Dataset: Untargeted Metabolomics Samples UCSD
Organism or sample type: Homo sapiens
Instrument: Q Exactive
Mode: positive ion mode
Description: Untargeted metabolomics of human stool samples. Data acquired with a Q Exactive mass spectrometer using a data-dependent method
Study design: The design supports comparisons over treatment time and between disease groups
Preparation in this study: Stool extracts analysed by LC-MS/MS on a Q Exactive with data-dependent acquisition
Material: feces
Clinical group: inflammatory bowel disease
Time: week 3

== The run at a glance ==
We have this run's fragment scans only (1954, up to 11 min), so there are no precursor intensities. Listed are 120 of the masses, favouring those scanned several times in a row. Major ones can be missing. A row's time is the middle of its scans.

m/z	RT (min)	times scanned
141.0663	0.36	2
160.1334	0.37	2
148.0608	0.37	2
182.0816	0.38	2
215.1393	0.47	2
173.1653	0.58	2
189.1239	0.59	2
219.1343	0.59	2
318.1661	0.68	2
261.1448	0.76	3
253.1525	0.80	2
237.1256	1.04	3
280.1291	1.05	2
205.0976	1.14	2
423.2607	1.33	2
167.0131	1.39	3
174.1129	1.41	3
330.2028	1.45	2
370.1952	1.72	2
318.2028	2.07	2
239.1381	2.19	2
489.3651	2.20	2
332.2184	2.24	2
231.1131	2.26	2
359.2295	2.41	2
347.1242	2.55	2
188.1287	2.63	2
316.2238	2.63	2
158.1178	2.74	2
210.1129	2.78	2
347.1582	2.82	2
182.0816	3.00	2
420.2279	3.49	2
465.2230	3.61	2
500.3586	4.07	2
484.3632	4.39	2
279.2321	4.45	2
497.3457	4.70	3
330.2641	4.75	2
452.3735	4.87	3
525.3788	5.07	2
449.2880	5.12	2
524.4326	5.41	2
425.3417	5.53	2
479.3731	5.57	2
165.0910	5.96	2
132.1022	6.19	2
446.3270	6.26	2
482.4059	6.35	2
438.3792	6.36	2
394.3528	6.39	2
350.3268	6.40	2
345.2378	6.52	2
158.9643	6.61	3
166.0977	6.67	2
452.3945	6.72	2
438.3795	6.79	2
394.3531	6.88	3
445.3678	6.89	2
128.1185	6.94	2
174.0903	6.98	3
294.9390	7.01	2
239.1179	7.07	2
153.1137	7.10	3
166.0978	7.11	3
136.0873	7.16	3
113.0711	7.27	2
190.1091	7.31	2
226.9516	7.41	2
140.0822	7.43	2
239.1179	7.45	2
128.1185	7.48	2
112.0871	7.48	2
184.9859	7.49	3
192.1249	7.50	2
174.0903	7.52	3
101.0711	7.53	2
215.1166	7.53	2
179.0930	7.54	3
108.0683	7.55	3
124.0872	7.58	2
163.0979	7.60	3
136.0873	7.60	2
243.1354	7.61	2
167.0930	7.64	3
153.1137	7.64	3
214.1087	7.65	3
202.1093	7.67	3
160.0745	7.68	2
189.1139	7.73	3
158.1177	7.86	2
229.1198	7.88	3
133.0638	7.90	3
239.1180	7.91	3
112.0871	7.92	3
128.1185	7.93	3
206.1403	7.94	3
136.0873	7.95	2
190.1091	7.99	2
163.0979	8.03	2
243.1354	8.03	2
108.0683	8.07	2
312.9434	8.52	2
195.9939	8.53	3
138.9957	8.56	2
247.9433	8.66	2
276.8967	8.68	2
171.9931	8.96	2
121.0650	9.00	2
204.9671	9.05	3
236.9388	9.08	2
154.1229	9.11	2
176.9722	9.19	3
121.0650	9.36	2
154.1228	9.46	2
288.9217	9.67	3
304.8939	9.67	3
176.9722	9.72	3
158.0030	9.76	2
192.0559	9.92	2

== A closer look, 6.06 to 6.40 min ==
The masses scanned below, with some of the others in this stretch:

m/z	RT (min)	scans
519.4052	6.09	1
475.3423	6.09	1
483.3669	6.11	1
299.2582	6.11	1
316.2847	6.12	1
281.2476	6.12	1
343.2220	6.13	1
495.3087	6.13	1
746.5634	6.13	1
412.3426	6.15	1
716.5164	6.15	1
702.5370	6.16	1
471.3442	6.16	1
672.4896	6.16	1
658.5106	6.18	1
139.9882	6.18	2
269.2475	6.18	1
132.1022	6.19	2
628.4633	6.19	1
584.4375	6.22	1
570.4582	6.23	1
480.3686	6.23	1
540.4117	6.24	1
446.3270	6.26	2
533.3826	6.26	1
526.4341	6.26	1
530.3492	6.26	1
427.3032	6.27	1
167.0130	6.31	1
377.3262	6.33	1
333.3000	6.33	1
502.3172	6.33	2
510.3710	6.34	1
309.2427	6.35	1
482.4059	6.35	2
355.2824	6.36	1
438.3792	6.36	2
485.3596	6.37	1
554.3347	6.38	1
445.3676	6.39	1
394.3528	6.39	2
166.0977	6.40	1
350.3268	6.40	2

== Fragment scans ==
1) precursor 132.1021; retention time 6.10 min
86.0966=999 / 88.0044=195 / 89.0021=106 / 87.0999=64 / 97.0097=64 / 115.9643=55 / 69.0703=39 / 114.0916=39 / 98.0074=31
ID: Ion C6H14NO2+, likely [M+H]+ of C6H13NO2; structure open. Likely class: Carboxylic acids and derivatives.
Peak assignments: 86.0966: C5H12N+ (CH2O2 lost)
Possible structures for C6H13NO2 [M+H]+ (probability): Leucine, CC(C)CC(N)C(=O)O: 0.13; Isoleucine, CCC(C)C(N)C(=O)O: 0.06; Norleucine, CCCCC(N)C(=O)O: 0.04; not listed: 0.77

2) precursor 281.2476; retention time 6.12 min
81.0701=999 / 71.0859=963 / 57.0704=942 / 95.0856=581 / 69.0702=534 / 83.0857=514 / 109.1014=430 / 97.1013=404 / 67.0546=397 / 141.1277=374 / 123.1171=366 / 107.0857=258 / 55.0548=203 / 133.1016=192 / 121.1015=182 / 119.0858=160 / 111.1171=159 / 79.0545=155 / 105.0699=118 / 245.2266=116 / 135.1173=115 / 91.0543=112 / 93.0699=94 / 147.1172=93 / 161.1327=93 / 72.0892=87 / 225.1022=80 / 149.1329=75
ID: The ion is C18H33O2+.
Peak assignments: 245.2266: C18H29+ (2 H2O lost); 149.1329: C11H17+; 147.1172: C11H15+; 141.1277: C9H17O+; 135.1173: C10H15+; 133.1016: C10H13+; 123.1171: C9H15+; 121.1015: C9H13+; 119.0858: C9H11+; 111.1171: C8H15+; 109.1014: C8H13+; 107.0857: C8H11+; 105.0699: C8H9+; 97.1013: C7H13+; 95.0856: C7H11+; 93.0699: C7H9+; 91.0543: C7H7+; 83.0857: C6H11+; 81.0701: C6H9+; 79.0545: C6H7+; 71.0859: C5H11+; 69.0702: C5H9+; 67.0546: C5H7+; 57.0704: C4H9+; 55.0548: C4H7+

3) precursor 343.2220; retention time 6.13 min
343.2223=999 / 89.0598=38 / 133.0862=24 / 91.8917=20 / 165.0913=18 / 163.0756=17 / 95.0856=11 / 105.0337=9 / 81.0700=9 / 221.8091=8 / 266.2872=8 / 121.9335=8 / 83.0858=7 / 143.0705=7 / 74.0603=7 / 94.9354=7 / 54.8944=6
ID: By mass alone: 143.0705 C7H11O3+, 133.0862 C6H13O3+, 95.0856 C7H11+, 89.0598 C4H9O2+, 83.0858 C6H11+, 81.0700 C6H9+, 74.0603 C3H8NO+. No formula scored well. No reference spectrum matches.

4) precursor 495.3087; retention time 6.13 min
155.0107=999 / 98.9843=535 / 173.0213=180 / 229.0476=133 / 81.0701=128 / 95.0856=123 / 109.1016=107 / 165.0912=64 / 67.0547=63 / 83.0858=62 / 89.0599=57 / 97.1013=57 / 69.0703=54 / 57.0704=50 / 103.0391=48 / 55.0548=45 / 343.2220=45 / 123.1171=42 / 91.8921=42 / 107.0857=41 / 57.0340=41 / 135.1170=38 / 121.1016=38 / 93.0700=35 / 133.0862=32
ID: Ion C24H48O8P+, likely [M+H]+ of C24H47O8P; structure open. Likely class: Glycerophospholipids.
Peak assignments: 229.0476: C6H14O7P+; 173.0213: C3H10O6P+; 165.0912: C10H13O2+; 155.0107: C3H8O5P+; 123.1171: C9H15+; 109.1016: C8H13+; 107.0857: C8H11+; 103.0391: C4H7O3+; 98.9843: H4O4P+; 97.1013: C7H13+; 95.0856: C7H11+; 89.0599: C4H9O2+; 83.0858: C6H11+; 81.0701: C6H9+; 69.0703: C5H9+; 67.0547: C5H7+; 57.0704: C4H9+; 57.0340: C3H5O+; 55.0548: C4H7+

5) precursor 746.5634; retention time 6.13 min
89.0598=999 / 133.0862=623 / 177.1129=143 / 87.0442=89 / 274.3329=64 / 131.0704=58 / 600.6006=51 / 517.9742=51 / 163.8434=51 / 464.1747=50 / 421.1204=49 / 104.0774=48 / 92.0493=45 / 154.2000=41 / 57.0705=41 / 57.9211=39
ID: Ion C37H80NO13+, likely [M+NH4]+ of C37H76O13; structure open. Likely class: Organooxygen compounds.
Peak assignments: 177.1129: C8H17O4+; 133.0862: C6H13O3+; 131.0704: C6H11O3+; 89.0598: C4H9O2+; 87.0442: C4H7O2+; 57.0705: C4H9+
Possible structures for C37H76O13 [M+NH4]+ (probability): CCCCCCCCCCCCCOCCOCCOCCOCCOCCOCCOCCOCCOCCOCCOCCOCCO: 0.46; CC(C)CCCCCCCCCCOCCOCCOCCOCCOCCOCCOCCOCCOCCOCCOCCOCCO: 0.04; not listed: 0.50

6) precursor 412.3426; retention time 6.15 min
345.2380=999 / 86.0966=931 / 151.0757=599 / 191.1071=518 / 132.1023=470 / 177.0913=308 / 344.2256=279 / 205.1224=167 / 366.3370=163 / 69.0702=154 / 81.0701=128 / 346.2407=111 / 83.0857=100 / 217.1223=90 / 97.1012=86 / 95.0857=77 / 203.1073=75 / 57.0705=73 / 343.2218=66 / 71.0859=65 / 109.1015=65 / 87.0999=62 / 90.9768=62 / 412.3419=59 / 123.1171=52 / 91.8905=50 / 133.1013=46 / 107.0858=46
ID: The ion is C24H46NO4+. Likely class: Carboxylic acids and derivatives.
Peak assignments: 412.3419: C24H46NO4+ precursor; 366.3370: C23H44NO2+ (CH2O2 lost); 217.1223: C14H17O2+; 205.1224: C13H17O2+; 203.1073: C13H15O2+; 191.1071: C12H15O2+; 177.0913: C11H13O2+; 151.0757: C9H11O2+; 133.1013: C10H13+; 132.1023: C6H14NO2+; 123.1171: C9H15+; 109.1015: C8H13+; 107.0858: C8H11+; 97.1012: C7H13+; 95.0857: C7H11+; 86.0966: C5H12N+; 83.0857: C6H11+; 81.0701: C6H9+; 71.0859: C5H11+; 69.0702: C5H9+; 57.0705: C4H9+

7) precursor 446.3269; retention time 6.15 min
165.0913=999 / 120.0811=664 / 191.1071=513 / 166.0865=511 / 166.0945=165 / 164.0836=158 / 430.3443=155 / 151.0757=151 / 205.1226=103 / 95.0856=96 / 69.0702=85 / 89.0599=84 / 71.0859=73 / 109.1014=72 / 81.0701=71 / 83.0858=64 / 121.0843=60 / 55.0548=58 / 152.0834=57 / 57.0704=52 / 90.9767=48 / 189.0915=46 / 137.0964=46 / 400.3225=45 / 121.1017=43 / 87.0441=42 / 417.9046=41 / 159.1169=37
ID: The ion is C27H44NO4+. Likely class: Carboxylic acids and derivatives.
Peak assignments: 400.3225: C26H42NO2+ (CH2O2 lost); 205.1226: C13H17O2+; 191.1071: C12H15O2+; 189.0915: C12H13O2+; 166.0865: C9H12NO2+; 165.0913: C10H13O2+; 164.0836: C10H12O2+•; 151.0757: C9H11O2+; 137.0964: C9H13O+; 121.1017: C9H13+; 120.0811: C8H10N+; 109.1014: C8H13+; 95.0856: C7H11+; 87.0441: C4H7O2+; 83.0858: C6H11+; 81.0701: C6H9+; 71.0859: C5H11+; 69.0702: C5H9+; 57.0704: C4H9+; 55.0548: C4H7+

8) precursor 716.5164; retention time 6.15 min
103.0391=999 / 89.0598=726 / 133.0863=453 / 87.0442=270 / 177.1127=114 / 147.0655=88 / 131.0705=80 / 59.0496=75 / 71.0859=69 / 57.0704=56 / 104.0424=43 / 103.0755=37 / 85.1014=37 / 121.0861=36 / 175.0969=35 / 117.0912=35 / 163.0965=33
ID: Ion C35H74NO13+, likely [M+NH4]+ of C35H70O13; structure open. Likely class: Carboxylic acids and derivatives.
Peak assignments: 177.1127: C8H17O4+; 147.0655: C6H11O4+; 133.0863: C6H13O3+; 131.0705: C6H11O3+; 103.0391: C4H7O3+; 89.0598: C4H9O2+; 87.0442: C4H7O2+; 71.0859: C5H11+; 59.0496: C3H7O+; 57.0704: C4H9+
Possible structures for C35H70O13 [M+NH4]+ (probability): CCCCCCCCCCCCCOCCOCCOCCOCCOCCOCCOCCOCCOCCOCCOCC(=O)O: 0.18; CCCCCCCCCCCCCOC(=O)COCCOCCOCCOCCOCCOCCOCCOCCOCCOCCO (in silico): 0.03; not listed: 0.79

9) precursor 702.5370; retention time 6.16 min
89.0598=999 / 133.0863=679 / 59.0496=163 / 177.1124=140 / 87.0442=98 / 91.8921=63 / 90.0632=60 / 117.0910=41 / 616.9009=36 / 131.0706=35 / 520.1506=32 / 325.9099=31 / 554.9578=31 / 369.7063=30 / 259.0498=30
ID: Best ion formula, uncertain: C35H76NO12+.
Peak assignments: 177.1124: C8H17O4+; 133.0863: C6H13O3+; 117.0910: C6H13O2+; 89.0598: C4H9O2+; 87.0442: C4H7O2+; 59.0496: C3H7O+
Possible structures for C35H72O12 [M+NH4]+ (probability): CCCCCCCCCCCCCOCCOCCOCCOCCOCCOCCOCCOCCOCCOCCOCCO: 0.41; not listed: 0.59

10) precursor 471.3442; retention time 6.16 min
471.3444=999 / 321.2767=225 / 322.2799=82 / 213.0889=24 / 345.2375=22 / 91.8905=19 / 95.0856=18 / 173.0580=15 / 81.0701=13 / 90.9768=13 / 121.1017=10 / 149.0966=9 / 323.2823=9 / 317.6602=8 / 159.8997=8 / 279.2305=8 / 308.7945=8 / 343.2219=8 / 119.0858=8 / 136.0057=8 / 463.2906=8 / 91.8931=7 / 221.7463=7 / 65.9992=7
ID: Best ion formula, uncertain: C28H48NaO4+.
Peak assignments: 471.3444: C28H48NaO4+ precursor; 321.2767: C19H38NaO2+; 213.0889: C12H14NaO2+; 173.0580: C9H10NaO2+; 149.0966: C10H13O+; 121.1017: C9H13+; 95.0856: C7H11+; 81.0701: C6H9+
Possible structures for C28H48O4 [M+Na]+ (probability): Cc1c(O)cc2c(c1C)OC(C)(CCCC(C)CCCC(C)(O)CCCC(C)(C)O)CC2 (in silico): 0.14; not listed: 0.86

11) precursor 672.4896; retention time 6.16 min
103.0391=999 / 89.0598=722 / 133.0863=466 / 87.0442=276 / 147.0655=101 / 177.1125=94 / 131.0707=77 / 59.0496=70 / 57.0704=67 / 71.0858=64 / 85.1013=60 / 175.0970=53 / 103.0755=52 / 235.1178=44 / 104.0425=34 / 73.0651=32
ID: Ion C33H70NO12+, likely [M+NH4]+ of C33H66O12; structure open.
Peak assignments: 235.1178: C10H19O6+; 177.1125: C8H17O4+; 175.0970: C8H15O4+; 147.0655: C6H11O4+; 133.0863: C6H13O3+; 131.0707: C6H11O3+; 103.0755: C5H11O2+; 103.0391: C4H7O3+; 89.0598: C4H9O2+; 87.0442: C4H7O2+; 85.1013: C6H13+; 71.0858: C5H11+; 59.0496: C3H7O+; 57.0704: C4H9+

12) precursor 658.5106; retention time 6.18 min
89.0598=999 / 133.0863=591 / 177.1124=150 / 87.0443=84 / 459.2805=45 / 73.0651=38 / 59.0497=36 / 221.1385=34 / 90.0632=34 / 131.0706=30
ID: Ion C33H72NO11+, likely [M+NH4]+ of C33H68O11; structure open. Likely class: Organooxygen compounds.
Peak assignments: 459.2805: C20H43O11+; 177.1124: C8H17O4+; 133.0863: C6H13O3+; 89.0598: C4H9O2+; 87.0443: C4H7O2+
Possible structures for C33H68O11 [M+NH4]+ (probability): C13-Alcohol-10-ethoxylate, CCCCCCCCCCCCCOCCOCCOCCOCCOCCOCCOCCOCCOCCOCCO: 0.23; CCCCCCCCCCCC(C)OCCOCCOCCOCCOCCOCCOCCOCCOCCOCCO: 0.20; CC(C)CCCCCCCCCCOCCOCCOCCOCCOCCOCCOCCOCCOCCOCCO: 0.05; not listed: 0.52

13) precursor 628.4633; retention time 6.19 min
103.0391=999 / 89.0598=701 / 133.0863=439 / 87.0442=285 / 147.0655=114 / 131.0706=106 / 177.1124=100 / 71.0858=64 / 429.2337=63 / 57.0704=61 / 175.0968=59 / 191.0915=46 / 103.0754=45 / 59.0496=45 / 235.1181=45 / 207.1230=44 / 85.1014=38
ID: [M+NH4]+ of C31H62O11; a weak lead is CCCCCCCCCCCCCOCCOCCOCCOCCOCCOCCOCCOCCOCC(=O)O or something close to it. Likely class: Carboxylic acids and derivatives.
Peak assignments: 429.2337: C18H37O11+; 235.1181: C10H19O6+; 207.1230: C9H19O5+; 191.0915: C8H15O5+; 177.1124: C8H17O4+; 175.0968: C8H15O4+; 147.0655: C6H11O4+; 133.0863: C6H13O3+; 131.0706: C6H11O3+; 103.0754: C5H11O2+; 103.0391: C4H7O3+; 89.0598: C4H9O2+; 87.0442: C4H7O2+; 71.0858: C5H11+; 59.0496: C3H7O+; 57.0704: C4H9+

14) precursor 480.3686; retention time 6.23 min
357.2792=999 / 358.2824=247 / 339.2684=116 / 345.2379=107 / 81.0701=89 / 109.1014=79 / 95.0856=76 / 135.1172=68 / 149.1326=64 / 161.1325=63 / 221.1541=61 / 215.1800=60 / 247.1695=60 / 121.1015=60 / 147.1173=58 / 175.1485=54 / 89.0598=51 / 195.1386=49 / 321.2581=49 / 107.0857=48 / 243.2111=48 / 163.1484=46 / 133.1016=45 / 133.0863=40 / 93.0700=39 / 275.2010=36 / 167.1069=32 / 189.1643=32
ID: Best ion formula, uncertain: C28H50NO5+. Some main peaks are unassigned, so the spectrum may be mixed.

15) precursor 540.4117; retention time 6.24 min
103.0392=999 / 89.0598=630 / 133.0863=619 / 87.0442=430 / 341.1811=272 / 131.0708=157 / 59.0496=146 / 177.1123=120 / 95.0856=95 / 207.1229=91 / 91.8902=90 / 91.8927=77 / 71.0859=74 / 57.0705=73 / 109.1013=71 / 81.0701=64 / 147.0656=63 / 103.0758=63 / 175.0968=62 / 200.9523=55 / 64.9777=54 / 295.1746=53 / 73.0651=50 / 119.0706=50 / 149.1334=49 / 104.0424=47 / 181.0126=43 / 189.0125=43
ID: Ion C27H58NO9+, likely [M+NH4]+ of C27H54O9; structure open. Likely class: Carboxylic acids and derivatives.
Peak assignments: 341.1811: C14H29O9+; 207.1229: C9H19O5+; 177.1123: C8H17O4+; 175.0968: C8H15O4+; 149.1334: C11H17+; 147.0656: C6H11O4+; 133.0863: C6H13O3+; 131.0708: C6H11O3+; 119.0706: C5H11O3+; 109.1013: C8H13+; 103.0758: C5H11O2+; 103.0392: C4H7O3+; 95.0856: C7H11+; 89.0598: C4H9O2+; 87.0442: C4H7O2+; 81.0701: C6H9+; 73.0651: C4H9O+; 71.0859: C5H11+; 59.0496: C3H7O+; 57.0705: C4H9+
Possible structures for C27H54O9 [M+NH4]+ (probability): CCCCCCCCCCCCCOCCOCCOCCOCCOCCOCCOCC(=O)O: 0.13; not listed: 0.87

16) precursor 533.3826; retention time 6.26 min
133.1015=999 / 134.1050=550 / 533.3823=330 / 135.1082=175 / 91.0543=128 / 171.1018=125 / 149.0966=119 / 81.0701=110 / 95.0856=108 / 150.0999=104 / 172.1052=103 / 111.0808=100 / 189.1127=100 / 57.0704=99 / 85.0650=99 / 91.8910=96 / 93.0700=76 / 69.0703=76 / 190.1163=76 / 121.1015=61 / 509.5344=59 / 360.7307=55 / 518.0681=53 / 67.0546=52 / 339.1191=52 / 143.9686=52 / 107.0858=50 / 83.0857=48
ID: By mass alone: 171.1018 C9H15O3+, 149.0966 C10H13O+, 133.1015 C10H13+, 121.1015 C9H13+, 111.0808 C7H11O+, 107.0858 C8H11+, 95.0856 C7H11+, 93.0700 C7H9+, 91.0543 C7H7+, 85.0650 C5H9O+, 81.0701 C6H9+, 69.0703 C5H9+, 67.0546 C5H7+, 57.0704 C4H9+. No formula scored well. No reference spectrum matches.

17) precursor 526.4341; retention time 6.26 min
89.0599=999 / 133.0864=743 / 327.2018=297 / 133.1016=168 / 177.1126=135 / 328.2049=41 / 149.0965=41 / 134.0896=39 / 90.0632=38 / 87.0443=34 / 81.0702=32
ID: Ion C27H60NO8+, likely [M+NH4]+ of C27H56O8; structure open. Likely class: Organooxygen compounds.
Peak assignments: 327.2018: C14H31O8+; 149.0965: C10H13O+; 133.1016: C10H13+
Possible structures for C27H56O8 [M+NH4]+ (probability): CCCCCCCCCCCCCOCCOCCOCCOCCOCCOCCOCCO: 0.18; CCCCCCCCCCCC(C)OCCOCCOCCOCCOCCOCCOCCO (in silico): 0.06; not listed: 0.76

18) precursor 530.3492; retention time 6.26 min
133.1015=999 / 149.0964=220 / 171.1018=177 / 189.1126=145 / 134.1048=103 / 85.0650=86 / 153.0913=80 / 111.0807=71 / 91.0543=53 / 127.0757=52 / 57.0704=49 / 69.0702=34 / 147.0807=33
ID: Ion C31H48NO6+, likely [M+NH4]+ of C31H44O6; structure open. Likely class: Benzene and substituted derivatives.
Peak assignments: 189.1126: C9H17O4+; 171.1018: C9H15O3+; 153.0913: C9H13O2+; 149.0964: C10H13O+; 133.1015: C10H13+; 127.0757: C7H11O2+; 111.0807: C7H11O+; 91.0543: C7H7+; 85.0650: C5H9O+; 57.0704: C4H9+

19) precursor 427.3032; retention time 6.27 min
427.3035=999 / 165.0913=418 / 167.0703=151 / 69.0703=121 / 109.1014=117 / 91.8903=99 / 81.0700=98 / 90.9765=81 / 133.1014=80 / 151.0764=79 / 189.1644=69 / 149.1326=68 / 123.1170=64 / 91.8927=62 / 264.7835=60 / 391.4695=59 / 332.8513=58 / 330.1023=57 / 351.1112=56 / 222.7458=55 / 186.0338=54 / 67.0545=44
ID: By mass alone: 149.1326 C11H17+, 133.1014 C10H13+, 123.1170 C9H15+, 109.1014 C8H13+, 81.0700 C6H9+, 69.0703 C5H9+, 67.0545 C5H7+. No formula scored well. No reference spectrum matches.

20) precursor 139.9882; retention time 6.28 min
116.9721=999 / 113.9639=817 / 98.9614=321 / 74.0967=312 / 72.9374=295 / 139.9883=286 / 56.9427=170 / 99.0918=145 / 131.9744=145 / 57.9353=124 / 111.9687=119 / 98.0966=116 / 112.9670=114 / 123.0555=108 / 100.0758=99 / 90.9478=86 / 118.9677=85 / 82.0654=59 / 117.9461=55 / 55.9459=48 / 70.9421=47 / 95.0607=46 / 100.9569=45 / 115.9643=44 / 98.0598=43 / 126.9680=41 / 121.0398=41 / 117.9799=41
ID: Reads as inorganic or metal-containing ion.

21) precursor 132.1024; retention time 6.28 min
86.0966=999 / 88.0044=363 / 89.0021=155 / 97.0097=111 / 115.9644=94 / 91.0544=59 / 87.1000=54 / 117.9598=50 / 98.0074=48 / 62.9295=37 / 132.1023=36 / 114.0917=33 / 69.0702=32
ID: Ion C6H14NO2+, likely [M+H]+ of C6H13NO2; structure open. Likely class: Carboxylic acids and derivatives.
Peak assignments: 132.1023: C6H14NO2+ precursor; 86.0966: C5H12N+ (CH2O2 lost)
Possible structures for C6H13NO2 [M+H]+ (probability): Leucine, CC(C)CC(N)C(=O)O: 0.13; Isoleucine, CCC(C)C(N)C(=O)O: 0.06; Norleucine, CCCCC(N)C(=O)O: 0.04; not listed: 0.77

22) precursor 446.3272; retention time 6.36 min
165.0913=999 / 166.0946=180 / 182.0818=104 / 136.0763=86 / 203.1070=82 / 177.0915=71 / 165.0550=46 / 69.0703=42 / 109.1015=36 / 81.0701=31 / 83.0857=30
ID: The ion is C27H44NO4+.
Peak assignments: 203.1070: C13H15O2+; 182.0818: C9H12NO3+; 177.0915: C11H13O2+; 165.0913: C10H13O2+; 165.0550: C9H9O3+; 136.0763: C8H10NO+; 69.0703: C5H9+

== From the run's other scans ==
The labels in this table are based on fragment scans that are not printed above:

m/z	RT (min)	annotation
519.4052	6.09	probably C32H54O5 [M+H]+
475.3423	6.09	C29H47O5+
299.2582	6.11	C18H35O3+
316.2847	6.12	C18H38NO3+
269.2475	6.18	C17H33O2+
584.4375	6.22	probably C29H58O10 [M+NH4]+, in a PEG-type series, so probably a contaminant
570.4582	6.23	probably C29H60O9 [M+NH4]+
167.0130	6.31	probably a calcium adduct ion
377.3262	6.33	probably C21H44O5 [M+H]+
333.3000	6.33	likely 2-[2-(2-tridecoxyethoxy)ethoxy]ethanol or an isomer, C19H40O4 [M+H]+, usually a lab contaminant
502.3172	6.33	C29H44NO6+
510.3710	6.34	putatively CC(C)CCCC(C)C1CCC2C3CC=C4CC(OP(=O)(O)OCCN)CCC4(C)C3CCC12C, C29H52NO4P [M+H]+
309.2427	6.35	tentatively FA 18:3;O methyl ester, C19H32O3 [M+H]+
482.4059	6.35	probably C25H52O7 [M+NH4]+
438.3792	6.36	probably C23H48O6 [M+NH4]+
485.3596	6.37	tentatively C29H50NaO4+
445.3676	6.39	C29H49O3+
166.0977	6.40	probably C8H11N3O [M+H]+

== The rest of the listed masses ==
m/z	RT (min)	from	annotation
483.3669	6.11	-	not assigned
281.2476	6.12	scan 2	C18H33O2+
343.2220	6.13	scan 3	not assigned
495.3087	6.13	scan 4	probably C24H47O8P [M+H]+
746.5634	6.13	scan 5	probably C37H76O13 [M+NH4]+
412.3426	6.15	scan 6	C24H46NO4+
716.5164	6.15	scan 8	probably C35H70O13 [M+NH4]+, in a PEG-type series, so probably a contaminant
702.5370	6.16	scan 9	tentatively C35H76NO12+
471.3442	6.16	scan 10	tentatively C28H48NaO4+
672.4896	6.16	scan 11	probably C33H66O12 [M+NH4]+, in a PEG-type series, so probably a contaminant
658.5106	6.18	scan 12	probably C33H68O11 [M+NH4]+
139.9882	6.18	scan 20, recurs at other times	probably an inorganic or metal-containing ion (perhaps background, or a peak's tail)
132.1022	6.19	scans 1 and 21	probably C6H13NO2 [M+H]+
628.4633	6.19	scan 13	tentatively CCCCCCCCCCCCCOCCOCCOCCOCCOCCOCCOCCOCCOCC(=O)O or an isomer, C31H62O11 [M+NH4]+, usually a lab contaminant
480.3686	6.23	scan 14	tentatively C28H50NO5+ (the spectrum may be mixed)
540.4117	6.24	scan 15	probably C27H54O9 [M+NH4]+, in a PEG-type series, so probably a contaminant
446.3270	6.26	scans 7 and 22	C27H44NO4+
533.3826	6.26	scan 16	not assigned
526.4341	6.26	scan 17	probably C27H56O8 [M+NH4]+
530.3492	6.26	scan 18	probably C31H44O6 [M+NH4]+
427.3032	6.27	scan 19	not assigned
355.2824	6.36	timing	probably [M+Na]+ of the molecule that gives 333.3000 (likely 2-[2-(2-tridecoxyethoxy)ethoxy]ethanol or an isomer), usually a lab contaminant
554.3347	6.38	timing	probably [M+2Na-H]+ of the molecule that gives 510.3710 (C29H52NO4P)
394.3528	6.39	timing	probably [M+NH4]+ of the molecule that gives 377.3262 (C21H44O5)
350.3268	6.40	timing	probably [M+NH4]+ of the molecule that gives 333.3000 (likely 2-[2-(2-tridecoxyethoxy)ethoxy]ethanol or an isomer), usually a lab contaminant

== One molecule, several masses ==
- At 6.33 min, 2 masses probably come from one molecule, C21H44O5: 377.3262 [M+H]+ and 394.3528 [M+NH4]+.
- At 6.33 min, 3 masses probably come from one molecule, likely 2-[2-(2-tridecoxyethoxy)ethoxy]ethanol or an isomer (C19H40O4), usually a lab contaminant: 333.3000 [M+H]+, 355.2824 [M+Na]+ and 350.3268 [M+NH4]+.
- At 6.34 min, 2 masses probably come from one molecule, putatively CC(C)CCCC(C)C1CCC2C3CC=C4CC(OP(=O)(O)OCCN)CCC4(C)C3CCC12C (C29H52NO4P): 510.3710 [M+H]+ and 554.3347 [M+2Na-H]+.